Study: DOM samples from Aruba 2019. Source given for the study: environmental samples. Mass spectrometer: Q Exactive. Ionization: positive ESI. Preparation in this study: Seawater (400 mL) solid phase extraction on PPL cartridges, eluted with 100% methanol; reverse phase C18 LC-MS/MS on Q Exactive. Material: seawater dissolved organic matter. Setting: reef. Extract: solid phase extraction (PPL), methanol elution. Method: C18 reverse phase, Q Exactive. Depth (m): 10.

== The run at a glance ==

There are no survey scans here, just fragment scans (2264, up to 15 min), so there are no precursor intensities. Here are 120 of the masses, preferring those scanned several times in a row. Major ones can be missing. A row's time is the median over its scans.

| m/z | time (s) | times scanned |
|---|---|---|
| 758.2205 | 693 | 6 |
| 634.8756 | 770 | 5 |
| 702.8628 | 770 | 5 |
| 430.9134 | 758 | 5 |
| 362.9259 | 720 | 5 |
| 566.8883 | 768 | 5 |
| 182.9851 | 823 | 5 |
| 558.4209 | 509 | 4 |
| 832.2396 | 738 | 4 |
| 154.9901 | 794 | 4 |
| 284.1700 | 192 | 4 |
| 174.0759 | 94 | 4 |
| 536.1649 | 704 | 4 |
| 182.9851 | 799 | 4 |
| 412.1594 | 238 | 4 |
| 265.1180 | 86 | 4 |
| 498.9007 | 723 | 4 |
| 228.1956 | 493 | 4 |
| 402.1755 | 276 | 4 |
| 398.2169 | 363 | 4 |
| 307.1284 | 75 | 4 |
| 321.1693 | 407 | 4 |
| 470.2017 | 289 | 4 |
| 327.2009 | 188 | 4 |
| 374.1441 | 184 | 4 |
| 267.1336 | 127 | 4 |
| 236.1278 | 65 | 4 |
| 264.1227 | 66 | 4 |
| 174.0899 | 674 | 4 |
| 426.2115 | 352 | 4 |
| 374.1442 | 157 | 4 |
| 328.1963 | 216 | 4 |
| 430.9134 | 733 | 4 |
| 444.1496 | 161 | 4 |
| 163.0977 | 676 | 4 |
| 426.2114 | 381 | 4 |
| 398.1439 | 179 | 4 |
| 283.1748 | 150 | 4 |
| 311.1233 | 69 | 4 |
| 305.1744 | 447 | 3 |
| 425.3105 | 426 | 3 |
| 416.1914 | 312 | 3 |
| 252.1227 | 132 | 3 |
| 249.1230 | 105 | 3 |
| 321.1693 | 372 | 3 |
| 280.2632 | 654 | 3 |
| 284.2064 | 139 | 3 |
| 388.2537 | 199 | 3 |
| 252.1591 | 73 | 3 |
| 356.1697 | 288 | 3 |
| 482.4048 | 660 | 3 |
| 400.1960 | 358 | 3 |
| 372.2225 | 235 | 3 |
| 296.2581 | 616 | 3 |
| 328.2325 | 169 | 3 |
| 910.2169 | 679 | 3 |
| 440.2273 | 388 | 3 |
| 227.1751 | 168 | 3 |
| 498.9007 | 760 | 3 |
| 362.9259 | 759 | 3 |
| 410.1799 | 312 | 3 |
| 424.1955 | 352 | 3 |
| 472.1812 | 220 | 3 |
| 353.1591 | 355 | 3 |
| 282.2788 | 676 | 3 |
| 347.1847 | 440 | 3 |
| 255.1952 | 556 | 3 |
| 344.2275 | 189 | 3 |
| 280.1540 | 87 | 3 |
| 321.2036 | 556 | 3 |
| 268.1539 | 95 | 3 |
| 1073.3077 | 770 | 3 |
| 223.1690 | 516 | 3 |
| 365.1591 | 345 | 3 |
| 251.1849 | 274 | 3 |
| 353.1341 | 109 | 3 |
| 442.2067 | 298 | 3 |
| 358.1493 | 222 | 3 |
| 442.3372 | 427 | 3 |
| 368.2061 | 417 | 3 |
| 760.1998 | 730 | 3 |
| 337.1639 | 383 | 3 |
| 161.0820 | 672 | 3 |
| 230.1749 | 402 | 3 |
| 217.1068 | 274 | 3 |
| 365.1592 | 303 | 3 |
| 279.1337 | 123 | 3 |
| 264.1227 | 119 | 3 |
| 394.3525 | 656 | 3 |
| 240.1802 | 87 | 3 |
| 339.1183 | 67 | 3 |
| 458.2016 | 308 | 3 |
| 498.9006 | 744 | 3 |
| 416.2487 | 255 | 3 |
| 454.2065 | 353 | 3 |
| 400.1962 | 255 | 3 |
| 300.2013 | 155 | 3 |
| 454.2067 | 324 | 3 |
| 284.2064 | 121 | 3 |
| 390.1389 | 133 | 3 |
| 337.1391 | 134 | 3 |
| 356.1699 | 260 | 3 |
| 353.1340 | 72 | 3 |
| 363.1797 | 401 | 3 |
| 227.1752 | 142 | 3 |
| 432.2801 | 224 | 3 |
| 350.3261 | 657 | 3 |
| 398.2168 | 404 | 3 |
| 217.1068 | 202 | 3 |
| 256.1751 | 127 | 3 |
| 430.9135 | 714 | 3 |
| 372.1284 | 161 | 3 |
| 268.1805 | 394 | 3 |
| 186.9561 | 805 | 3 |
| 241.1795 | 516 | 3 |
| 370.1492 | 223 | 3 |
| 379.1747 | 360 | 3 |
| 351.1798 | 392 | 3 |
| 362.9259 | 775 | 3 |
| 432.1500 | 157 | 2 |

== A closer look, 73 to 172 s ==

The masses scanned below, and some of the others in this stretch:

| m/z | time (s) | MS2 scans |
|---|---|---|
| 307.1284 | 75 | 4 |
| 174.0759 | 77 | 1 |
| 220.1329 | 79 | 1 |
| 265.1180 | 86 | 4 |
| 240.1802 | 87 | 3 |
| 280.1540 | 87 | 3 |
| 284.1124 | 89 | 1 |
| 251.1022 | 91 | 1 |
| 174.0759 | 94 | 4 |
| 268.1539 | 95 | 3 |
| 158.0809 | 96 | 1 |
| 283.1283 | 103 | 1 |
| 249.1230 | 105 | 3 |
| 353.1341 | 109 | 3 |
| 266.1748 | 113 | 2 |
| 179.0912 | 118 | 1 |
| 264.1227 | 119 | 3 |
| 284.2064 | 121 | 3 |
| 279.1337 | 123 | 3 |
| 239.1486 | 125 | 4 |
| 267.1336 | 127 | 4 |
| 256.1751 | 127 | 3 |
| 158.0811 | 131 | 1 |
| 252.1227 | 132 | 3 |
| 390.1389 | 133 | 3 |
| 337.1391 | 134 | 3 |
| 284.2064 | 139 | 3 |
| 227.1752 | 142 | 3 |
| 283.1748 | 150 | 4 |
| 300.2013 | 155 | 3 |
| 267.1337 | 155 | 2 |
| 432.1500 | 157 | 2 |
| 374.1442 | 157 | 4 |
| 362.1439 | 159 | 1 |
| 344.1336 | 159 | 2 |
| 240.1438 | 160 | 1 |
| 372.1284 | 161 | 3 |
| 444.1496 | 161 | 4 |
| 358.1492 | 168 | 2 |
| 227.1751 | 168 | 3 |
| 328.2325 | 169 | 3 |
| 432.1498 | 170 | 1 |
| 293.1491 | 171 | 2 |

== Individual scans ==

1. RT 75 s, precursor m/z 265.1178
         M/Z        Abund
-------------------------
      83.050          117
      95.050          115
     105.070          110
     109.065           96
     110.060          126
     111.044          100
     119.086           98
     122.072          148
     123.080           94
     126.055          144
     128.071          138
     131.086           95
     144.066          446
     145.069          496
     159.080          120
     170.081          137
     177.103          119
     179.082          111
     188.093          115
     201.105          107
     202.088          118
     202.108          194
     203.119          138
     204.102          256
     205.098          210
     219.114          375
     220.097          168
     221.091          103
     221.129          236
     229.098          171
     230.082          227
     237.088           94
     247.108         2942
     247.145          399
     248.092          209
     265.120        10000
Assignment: Ion formula C13H17N2O4+; adduct and structure open. (p = 1.00).
Fragment ions: 110.060 C6H8NO+; 126.055 C6H8NO2+; 128.071 C6H10NO2+; 144.066 C6H10NO3+; 159.080 C11H11O+; 170.081 C8H12NO3+ (loss of C5H5NO); 177.103 C10H13N2O+ (loss of C3H4O3); 203.119 C12H15N2O+ (loss of CH2O3); 204.102 C12H14NO2+ (loss of CH3NO2); 205.098 C11H13N2O2+ (loss of C2H4O2); 219.114 C12H15N2O2+ (loss of CH2O2); 220.097 C12H14NO3+ (loss of CH3NO); 221.129 C12H17N2O2+ (loss of CO2); 229.098 C13H13N2O2+ (loss of 2 H2O); 230.082 C13H12NO3+ (loss of H2O + NH3); 247.108 C13H15N2O3+ (loss of H2O); 248.092 C13H14NO4+ (loss of NH3); 265.120 C13H17N2O4+ precursor

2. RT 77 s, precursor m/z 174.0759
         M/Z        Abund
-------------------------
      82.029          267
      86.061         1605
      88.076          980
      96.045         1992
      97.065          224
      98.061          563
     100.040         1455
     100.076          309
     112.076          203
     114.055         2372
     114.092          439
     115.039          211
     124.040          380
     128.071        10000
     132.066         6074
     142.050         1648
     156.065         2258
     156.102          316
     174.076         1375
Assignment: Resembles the [M+H]+ spectrum of a known compound (CC(CO)N1CC(O)CC1C(=O)O, m/z 190.1074); the precursor differs by -CH4. Ion C7H12NO4+, neutral C7H11NO4. The link is tentative.
Fragment ions: 86.061 C4H8NO+ (loss of C3H4O3); 114.055 C5H8NO2+ (loss of C2H4O2); 128.071 C6H10NO2+ (loss of CH2O2); 132.066 C5H10NO3+ (loss of C2H2O); 156.065 C7H10NO3+ (loss of H2O); 174.076 C7H12NO4+ precursor

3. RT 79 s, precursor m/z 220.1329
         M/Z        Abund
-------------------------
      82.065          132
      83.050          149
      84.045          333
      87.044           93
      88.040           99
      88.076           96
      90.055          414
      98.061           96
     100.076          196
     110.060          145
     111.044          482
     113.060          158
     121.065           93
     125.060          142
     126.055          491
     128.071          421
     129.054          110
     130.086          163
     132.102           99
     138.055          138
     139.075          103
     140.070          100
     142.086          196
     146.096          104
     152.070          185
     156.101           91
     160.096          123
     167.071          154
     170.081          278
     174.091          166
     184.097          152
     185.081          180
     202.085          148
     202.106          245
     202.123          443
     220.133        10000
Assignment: Ion formula C13H18NO2+; adduct and structure open. (p = 1.00).
Fragment ions: 82.065 C5H8N+; 83.050 C5H7O+; 84.045 C4H6NO+; 87.044 C4H7O2+; 88.040 C3H6NO2+; 88.076 C4H10NO+; 90.055 C3H8NO2+; 98.061 C5H8NO+; 100.076 C5H10NO+; 110.060 C6H8NO+; 111.044 C6H7O2+; 113.060 C6H9O2+; 121.065 C8H9O+ (loss of C5H9NO); 125.060 C7H9O2+ (loss of C6H9N); 126.055 C6H8NO2+ (loss of C7H10); 128.071 C6H10NO2+ (loss of C7H8); 130.086 C6H12NO2+ (loss of C7H6); 132.102 C6H14NO2+ (loss of C7H4); 138.055 C7H8NO2+ (loss of C6H10); 139.075 C8H11O2+ (loss of C5H7N); 140.070 C7H10NO2+ (loss of C6H8); 142.086 C7H12NO2+ (loss of C6H6); 146.096 C10H12N+ (loss of C3H6O2); 152.070 C8H10NO2+ (loss of C5H8); 156.101 C8H14NO2+ (loss of C5H4); 174.091 C11H12NO+ (loss of C2H6O); 202.123 C13H16NO+ (loss of H2O); 220.133 C13H18NO2+ precursor

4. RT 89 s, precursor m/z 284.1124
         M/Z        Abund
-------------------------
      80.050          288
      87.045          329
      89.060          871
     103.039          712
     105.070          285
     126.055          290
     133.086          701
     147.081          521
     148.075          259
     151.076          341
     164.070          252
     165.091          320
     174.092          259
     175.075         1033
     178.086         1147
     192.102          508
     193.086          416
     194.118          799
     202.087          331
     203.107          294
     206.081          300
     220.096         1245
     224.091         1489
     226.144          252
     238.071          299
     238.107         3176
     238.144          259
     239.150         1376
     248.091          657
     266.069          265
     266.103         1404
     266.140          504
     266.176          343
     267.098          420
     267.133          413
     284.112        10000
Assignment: Ion C13H18NO6+, likely [M+H]+ of C13H17NO6; structure open. (p = 0.92).
Fragment ions: 80.050 C5H6N+; 87.045 C4H7O2+; 89.060 C4H9O2+; 103.039 C4H7O3+; 105.070 C8H9+; 126.055 C6H8NO2+; 133.086 C6H13O3+; 147.081 C10H11O+; 148.075 C9H10NO+; 151.076 C9H11O2+; 164.070 C9H10NO2+; 165.091 C10H13O2+; 174.092 C11H12NO+; 175.075 C11H11O2+; 178.086 C10H12NO2+; 192.102 C11H14NO2+ (loss of C2H4O4); 193.086 C11H13O3+ (loss of C2H5NO3); 194.118 C11H16NO2+ (loss of C2H2O4); 202.087 C12H12NO2+; 206.081 C11H12NO3+ (loss of C2H6O3); 224.091 C11H14NO4+ (loss of C2H4O2); 238.071 C11H12NO5+ (loss of C2H6O); 238.107 C12H16NO4+ (loss of CH2O2); 266.103 C13H16NO5+ (loss of H2O); 284.112 C13H18NO6+ precursor

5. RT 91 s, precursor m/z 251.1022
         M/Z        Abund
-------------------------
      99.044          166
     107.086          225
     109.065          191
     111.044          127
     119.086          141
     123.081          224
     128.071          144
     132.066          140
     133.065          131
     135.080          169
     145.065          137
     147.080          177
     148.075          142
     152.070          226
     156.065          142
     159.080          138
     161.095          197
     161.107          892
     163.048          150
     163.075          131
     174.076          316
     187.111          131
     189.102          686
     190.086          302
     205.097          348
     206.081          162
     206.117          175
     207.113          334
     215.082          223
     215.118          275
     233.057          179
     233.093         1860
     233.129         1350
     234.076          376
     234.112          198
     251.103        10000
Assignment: Ion formula C12H15N2O4+; adduct and structure open. (p = 0.99).
Fragment ions: 99.044 C5H7O2+; 107.086 C8H11+; 109.065 C7H9O+; 111.044 C6H7O2+; 119.086 C9H11+; 123.081 C8H11O+; 128.071 C6H10NO2+; 132.066 C5H10NO3+; 133.065 C9H9O+; 135.080 C9H11O+; 145.065 C10H9O+; 147.080 C10H11O+; 148.075 C9H10NO+; 152.070 C8H10NO2+ (loss of C4H5NO2); 156.065 C7H10NO3+ (loss of C5H5NO); 159.080 C11H11O+ (loss of CH4N2O3); 161.095 C11H13O+ (loss of CH2N2O3); 161.107 C10H13N2+ (loss of C2H2O4); 163.075 C10H11O2+ (loss of C2H4N2O2); 174.076 C7H12NO4+ (loss of C5H3N); 189.102 C11H13N2O+ (loss of CH2O3); 190.086 C11H12NO2+ (loss of CH3NO2); 205.097 C11H13N2O2+ (loss of CH2O2); 206.081 C11H12NO3+ (loss of CH3NO); 207.113 C11H15N2O2+ (loss of CO2); 215.082 C12H11N2O2+ (loss of 2 H2O); 233.093 C12H13N2O3+ (loss of H2O); 234.076 C12H12NO4+ (loss of NH3); 251.103 C12H15N2O4+ precursor

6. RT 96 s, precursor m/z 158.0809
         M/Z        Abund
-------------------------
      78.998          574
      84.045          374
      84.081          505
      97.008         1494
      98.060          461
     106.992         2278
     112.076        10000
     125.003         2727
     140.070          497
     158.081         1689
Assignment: Ion C7H12NO3+, likely [M+H]+ of C7H11NO3; structure open. (p = 0.92).
Fragment ions: 84.081 C5H10N+ (loss of C2H2O3); 98.060 C5H8NO+ (loss of C2H4O2); 112.076 C6H10NO+ (loss of CH2O2); 140.070 C7H10NO2+ (loss of H2O); 158.081 C7H12NO3+ precursor
Ranked candidates for C7H11NO3 [M+H]+: N-acetylproline, CC(=O)N1CCCC1C(=O)O, p=34%; none of these, p=66%

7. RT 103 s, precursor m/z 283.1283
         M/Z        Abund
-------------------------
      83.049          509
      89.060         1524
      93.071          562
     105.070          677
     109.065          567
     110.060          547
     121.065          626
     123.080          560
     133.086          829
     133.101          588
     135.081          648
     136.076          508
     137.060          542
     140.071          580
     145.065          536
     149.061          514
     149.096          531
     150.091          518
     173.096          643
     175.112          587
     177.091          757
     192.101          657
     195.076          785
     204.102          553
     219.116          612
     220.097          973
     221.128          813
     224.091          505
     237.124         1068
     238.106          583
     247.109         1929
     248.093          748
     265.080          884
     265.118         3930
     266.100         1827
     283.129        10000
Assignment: Ion formula C13H19N2O5+; adduct and structure open. (p = 0.98).
Fragment ions: 83.049 C5H7O+; 89.060 C4H9O2+; 93.071 C7H9+; 105.070 C8H9+; 109.065 C7H9O+; 110.060 C6H8NO+; 121.065 C8H9O+; 123.080 C8H11O+; 133.086 C6H13O3+; 133.101 C10H13+; 135.081 C9H11O+; 136.076 C8H10NO+; 137.060 C8H9O2+; 140.071 C7H10NO2+; 145.065 C10H9O+; 149.096 C10H13O+; 150.091 C9H12NO+; 173.096 C12H13O+; 175.112 C12H15O+; 177.091 C11H13O2+; 192.101 C11H14NO2+ (loss of C2H5NO3); 195.076 C9H11N2O3+ (loss of C4H8O2); 204.102 C12H14NO2+ (loss of CH5NO3); 220.097 C12H14NO3+ (loss of CH5NO2); 221.128 C12H17N2O2+ (loss of CH2O3); 224.091 C11H14NO4+ (loss of C2H5NO); 237.124 C12H17N2O3+ (loss of CH2O2); 248.093 C13H14NO4+ (loss of H2O + NH3); 265.118 C13H17N2O4+ (loss of H2O); 283.129 C13H19N2O5+ precursor

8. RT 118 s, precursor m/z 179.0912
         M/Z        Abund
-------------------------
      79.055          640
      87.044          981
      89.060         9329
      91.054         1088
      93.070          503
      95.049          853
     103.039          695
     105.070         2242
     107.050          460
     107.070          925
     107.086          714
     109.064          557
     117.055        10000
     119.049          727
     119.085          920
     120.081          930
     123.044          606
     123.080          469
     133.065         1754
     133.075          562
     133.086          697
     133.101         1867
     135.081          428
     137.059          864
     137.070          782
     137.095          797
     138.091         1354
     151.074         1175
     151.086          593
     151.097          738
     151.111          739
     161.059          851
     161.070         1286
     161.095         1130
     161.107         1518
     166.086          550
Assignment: Ion C7H15O5+, likely [M+H]+ of C7H14O5; structure open. (p = 0.95).
Fragment ions: 79.055 C6H7+; 87.044 C4H7O2+ (loss of C3H8O3); 89.060 C4H9O2+ (loss of C3H6O3); 95.049 C6H7O+; 103.039 C4H7O3+ (loss of C3H8O2); 107.050 C7H7O+; 107.070 C4H11O3+ (loss of C3H4O2); 117.055 C5H9O3+ (loss of C2H6O2); 133.086 C6H13O3+ (loss of CH2O2); 151.097 C6H15O4+ (loss of CO)

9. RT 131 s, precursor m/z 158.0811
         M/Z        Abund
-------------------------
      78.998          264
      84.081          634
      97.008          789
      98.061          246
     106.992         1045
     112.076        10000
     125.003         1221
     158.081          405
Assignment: Ion formula C7H12NO3+; adduct and structure open. (p = 1.00).
Fragment ions: 84.081 C5H10N+ (loss of C2H2O3); 112.076 C6H10NO+ (loss of CH2O2); 158.081 C7H12NO3+ precursor
Ranked candidates: 2-(ethylamino)pentanedioic acid, CCNC(CCC(=O)O)C(=O)O as [M+H-H2O]+, p=10%; 1-ethyl-5-oxopyrrolidine-2-carboxylic acid, CCN1C(=O)CCC1C(=O)O as [M+H]+, p=6%; none of these, p=84%

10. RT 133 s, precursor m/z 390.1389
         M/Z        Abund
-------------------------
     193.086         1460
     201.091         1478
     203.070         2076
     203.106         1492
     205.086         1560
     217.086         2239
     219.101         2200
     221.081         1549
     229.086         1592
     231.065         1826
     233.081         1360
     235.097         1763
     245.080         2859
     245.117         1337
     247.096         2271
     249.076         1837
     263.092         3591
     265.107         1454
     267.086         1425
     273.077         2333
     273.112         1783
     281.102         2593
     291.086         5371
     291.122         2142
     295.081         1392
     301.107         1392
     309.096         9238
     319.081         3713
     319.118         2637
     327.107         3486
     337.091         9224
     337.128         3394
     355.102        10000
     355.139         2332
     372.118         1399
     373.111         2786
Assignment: Ion C16H24NO10+, likely [M+NH4]+ of C16H20O10; structure open. (p = 0.98).
Fragment ions: 193.086 C11H13O3+; 201.091 C13H13O2+; 203.070 C12H11O3+; 203.106 C13H15O2+; 205.086 C12H13O3+; 217.086 C13H13O3+; 221.081 C12H13O4+; 229.086 C14H13O3+; 231.065 C13H11O4+; 233.081 C13H13O4+; 235.097 C13H15O4+; 245.117 C15H17O3+; 247.096 C14H15O4+; 249.076 C13H13O5+; 263.092 C14H15O5+; 265.107 C14H17O5+; 267.086 C13H15O6+; 273.077 C15H13O5+; 281.102 C14H17O6+; 291.086 C15H15O6+; 295.081 C14H15O7+; 319.081 C16H15O7+; 327.107 C15H19O8+ (loss of CH5NO2); 337.091 C16H17O8+ (loss of 2 H2O + NH3); 355.102 C16H19O9+ (loss of H2O + NH3)

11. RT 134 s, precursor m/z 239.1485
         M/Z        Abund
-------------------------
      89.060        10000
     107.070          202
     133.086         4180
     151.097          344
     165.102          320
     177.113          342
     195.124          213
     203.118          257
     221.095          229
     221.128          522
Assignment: Ion formula C10H23O6+; adduct and structure open. (p = 1.00).
Fragment ions: 89.060 C4H9O2+; 133.086 C6H13O3+

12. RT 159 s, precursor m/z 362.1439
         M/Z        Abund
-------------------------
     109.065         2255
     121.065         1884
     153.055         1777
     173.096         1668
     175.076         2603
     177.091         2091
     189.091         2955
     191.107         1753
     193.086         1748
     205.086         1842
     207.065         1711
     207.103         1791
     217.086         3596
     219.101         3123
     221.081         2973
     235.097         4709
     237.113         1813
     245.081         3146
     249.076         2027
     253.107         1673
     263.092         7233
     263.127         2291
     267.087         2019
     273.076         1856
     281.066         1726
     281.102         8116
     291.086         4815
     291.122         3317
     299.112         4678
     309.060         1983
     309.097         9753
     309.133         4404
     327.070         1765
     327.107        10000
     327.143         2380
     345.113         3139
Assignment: Ion C15H24NO9+, likely [M+NH4]+ of C15H20O9; structure open. (p = 0.96).
Fragment ions: 109.065 C7H9O+; 121.065 C8H9O+; 153.055 C8H9O3+; 173.096 C12H13O+; 175.076 C11H11O2+; 177.091 C11H13O2+; 189.091 C12H13O2+; 191.107 C12H15O2+; 193.086 C11H13O3+; 205.086 C12H13O3+; 207.103 C12H15O3+; 217.086 C13H13O3+; 221.081 C12H13O4+; 235.097 C13H15O4+; 237.113 C13H17O4+; 245.081 C14H13O4+; 249.076 C13H13O5+; 253.107 C13H17O5+; 263.092 C14H15O5+; 267.087 C13H15O6+; 273.076 C15H13O5+; 281.066 C13H13O7+; 281.102 C14H17O6+; 291.086 C15H15O6+; 299.112 C14H19O7+ (loss of CH5NO2); 309.097 C15H17O7+ (loss of 2 H2O + NH3); 327.107 C15H19O8+ (loss of H2O + NH3)

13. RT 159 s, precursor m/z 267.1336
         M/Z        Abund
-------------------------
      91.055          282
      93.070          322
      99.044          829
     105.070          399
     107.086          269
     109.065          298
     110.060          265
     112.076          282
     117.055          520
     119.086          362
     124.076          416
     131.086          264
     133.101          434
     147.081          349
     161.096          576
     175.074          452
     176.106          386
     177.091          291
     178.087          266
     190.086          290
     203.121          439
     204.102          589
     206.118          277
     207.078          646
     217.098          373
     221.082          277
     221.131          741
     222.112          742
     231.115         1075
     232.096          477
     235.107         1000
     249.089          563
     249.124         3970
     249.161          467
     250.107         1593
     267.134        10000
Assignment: Ion C13H19N2O4+, likely [M+H]+ of C13H18N2O4; structure open. (p = 0.77).
Fragment ions: 91.055 C7H7+; 93.070 C7H9+; 99.044 C5H7O2+; 105.070 C8H9+; 107.086 C8H11+; 109.065 C7H9O+; 110.060 C6H8NO+; 112.076 C6H10NO+; 117.055 C5H9O3+; 119.086 C9H11+; 124.076 C7H10NO+; 131.086 C10H11+; 133.101 C10H13+; 147.081 C10H11O+; 161.096 C11H13O+; 176.106 C11H14NO+ (loss of C2H5NO3); 177.091 C11H13O2+ (loss of C2H6N2O2); 178.087 C10H12NO2+ (loss of C3H7NO2); 190.086 C11H12NO2+ (loss of C2H7NO2); 204.102 C12H14NO2+ (loss of CH5NO2); 206.118 C12H16NO2+ (loss of CH3NO2); 217.098 C12H13N2O2+; 221.082 C12H13O4+ (loss of CH6N2); 222.112 C12H16NO3+ (loss of CH3NO); 232.096 C13H14NO3+ (loss of H2O + NH3); 235.107 C12H15N2O3+ (loss of CH4O); 249.124 C13H17N2O3+ (loss of H2O); 250.107 C13H16NO4+ (loss of NH3); 267.134 C13H19N2O4+ precursor

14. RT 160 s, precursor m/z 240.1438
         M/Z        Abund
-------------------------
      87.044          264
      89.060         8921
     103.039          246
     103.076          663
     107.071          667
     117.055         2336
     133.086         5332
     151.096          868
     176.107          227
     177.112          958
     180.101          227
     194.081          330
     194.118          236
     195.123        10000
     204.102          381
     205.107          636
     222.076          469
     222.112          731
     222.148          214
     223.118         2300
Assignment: Ion formula C9H22NO6+; adduct and structure open. (p = 1.00).
Fragment ions: 89.060 C4H9O2+; 103.076 C5H11O2+; 107.071 C4H11O3+; 117.055 C5H9O3+; 133.086 C6H13O3+; 151.096 C6H15O4+ (loss of C3H7NO2); 177.112 C8H17O4+ (loss of CH5NO2); 195.123 C8H19O5+ (loss of CH3NO); 205.107 C9H17O5+ (loss of H2O + NH3); 223.118 C9H19O6+ (loss of NH3)

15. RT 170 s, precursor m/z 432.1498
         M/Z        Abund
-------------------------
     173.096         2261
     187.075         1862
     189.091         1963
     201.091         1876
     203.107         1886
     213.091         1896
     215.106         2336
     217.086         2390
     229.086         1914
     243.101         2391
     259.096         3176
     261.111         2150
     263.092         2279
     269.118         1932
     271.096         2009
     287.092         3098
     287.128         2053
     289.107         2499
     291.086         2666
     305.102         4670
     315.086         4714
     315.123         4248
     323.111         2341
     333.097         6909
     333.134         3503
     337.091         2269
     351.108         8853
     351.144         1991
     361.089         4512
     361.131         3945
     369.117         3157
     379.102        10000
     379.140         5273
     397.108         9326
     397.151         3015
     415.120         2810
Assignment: Ion C18H26NO11+, likely [M+NH4]+ of C18H22O11; structure open. (p = 0.90).
Fragment ions: 173.096 C12H13O+; 187.075 C12H11O2+; 189.091 C12H13O2+; 201.091 C13H13O2+; 203.107 C13H15O2+; 213.091 C14H13O2+; 217.086 C13H13O3+; 229.086 C14H13O3+; 243.101 C15H15O3+; 259.096 C15H15O4+; 263.092 C14H15O5+; 269.118 C17H17O3+; 271.096 C16H15O4+; 287.092 C16H15O5+; 287.128 C17H19O4+; 289.107 C16H17O5+; 291.086 C15H15O6+; 305.102 C16H17O6+; 315.086 C17H15O6+; 333.097 C17H17O7+; 351.108 C17H19O8+; 379.102 C18H19O9+ (loss of 2 H2O + NH3)

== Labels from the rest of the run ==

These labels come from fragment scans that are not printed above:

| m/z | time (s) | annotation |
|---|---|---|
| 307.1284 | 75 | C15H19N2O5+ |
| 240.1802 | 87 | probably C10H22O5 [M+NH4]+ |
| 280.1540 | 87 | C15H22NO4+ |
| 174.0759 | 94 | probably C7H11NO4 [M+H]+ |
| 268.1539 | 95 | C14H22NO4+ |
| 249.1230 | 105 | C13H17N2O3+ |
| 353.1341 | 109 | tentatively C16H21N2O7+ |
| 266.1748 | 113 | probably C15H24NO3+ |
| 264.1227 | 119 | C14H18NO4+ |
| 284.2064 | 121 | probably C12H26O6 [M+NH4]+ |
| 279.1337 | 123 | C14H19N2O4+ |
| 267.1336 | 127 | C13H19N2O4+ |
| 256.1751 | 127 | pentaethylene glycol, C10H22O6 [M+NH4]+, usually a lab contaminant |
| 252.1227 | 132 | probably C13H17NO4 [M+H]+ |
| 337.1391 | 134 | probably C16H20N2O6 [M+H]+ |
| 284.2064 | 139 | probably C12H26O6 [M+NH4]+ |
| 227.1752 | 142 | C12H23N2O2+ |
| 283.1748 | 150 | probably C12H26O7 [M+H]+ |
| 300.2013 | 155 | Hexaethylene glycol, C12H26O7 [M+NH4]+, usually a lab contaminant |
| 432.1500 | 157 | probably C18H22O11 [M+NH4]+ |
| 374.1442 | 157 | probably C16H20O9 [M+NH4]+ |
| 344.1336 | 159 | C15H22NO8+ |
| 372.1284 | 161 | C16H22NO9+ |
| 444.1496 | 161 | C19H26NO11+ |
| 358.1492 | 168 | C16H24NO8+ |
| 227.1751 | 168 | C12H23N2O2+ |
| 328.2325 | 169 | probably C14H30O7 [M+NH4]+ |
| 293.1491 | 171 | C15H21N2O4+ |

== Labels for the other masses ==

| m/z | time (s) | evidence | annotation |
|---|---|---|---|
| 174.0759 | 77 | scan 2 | probably C7H11NO4 [M+H]+ |
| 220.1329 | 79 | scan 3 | C13H18NO2+ |
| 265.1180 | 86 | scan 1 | C13H17N2O4+ |
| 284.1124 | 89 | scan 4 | probably C13H17NO6 [M+H]+ |
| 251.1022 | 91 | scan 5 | C12H15N2O4+ |
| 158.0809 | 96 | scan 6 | probably C7H11NO3 [M+H]+ |
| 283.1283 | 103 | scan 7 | C13H19N2O5+ |
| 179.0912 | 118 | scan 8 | probably C7H14O5 [M+H]+ |
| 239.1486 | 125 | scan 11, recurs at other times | C10H23O6+ (perhaps background, or a peak's tail) |
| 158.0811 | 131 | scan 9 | C7H12NO3+ |
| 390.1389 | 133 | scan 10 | probably C16H20O10 [M+NH4]+ |
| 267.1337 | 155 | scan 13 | probably C13H18N2O4 [M+H]+ |
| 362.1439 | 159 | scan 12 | probably C15H20O9 [M+NH4]+ |
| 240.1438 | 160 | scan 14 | C9H22NO6+ |
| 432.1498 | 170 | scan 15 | probably C18H22O11 [M+NH4]+ |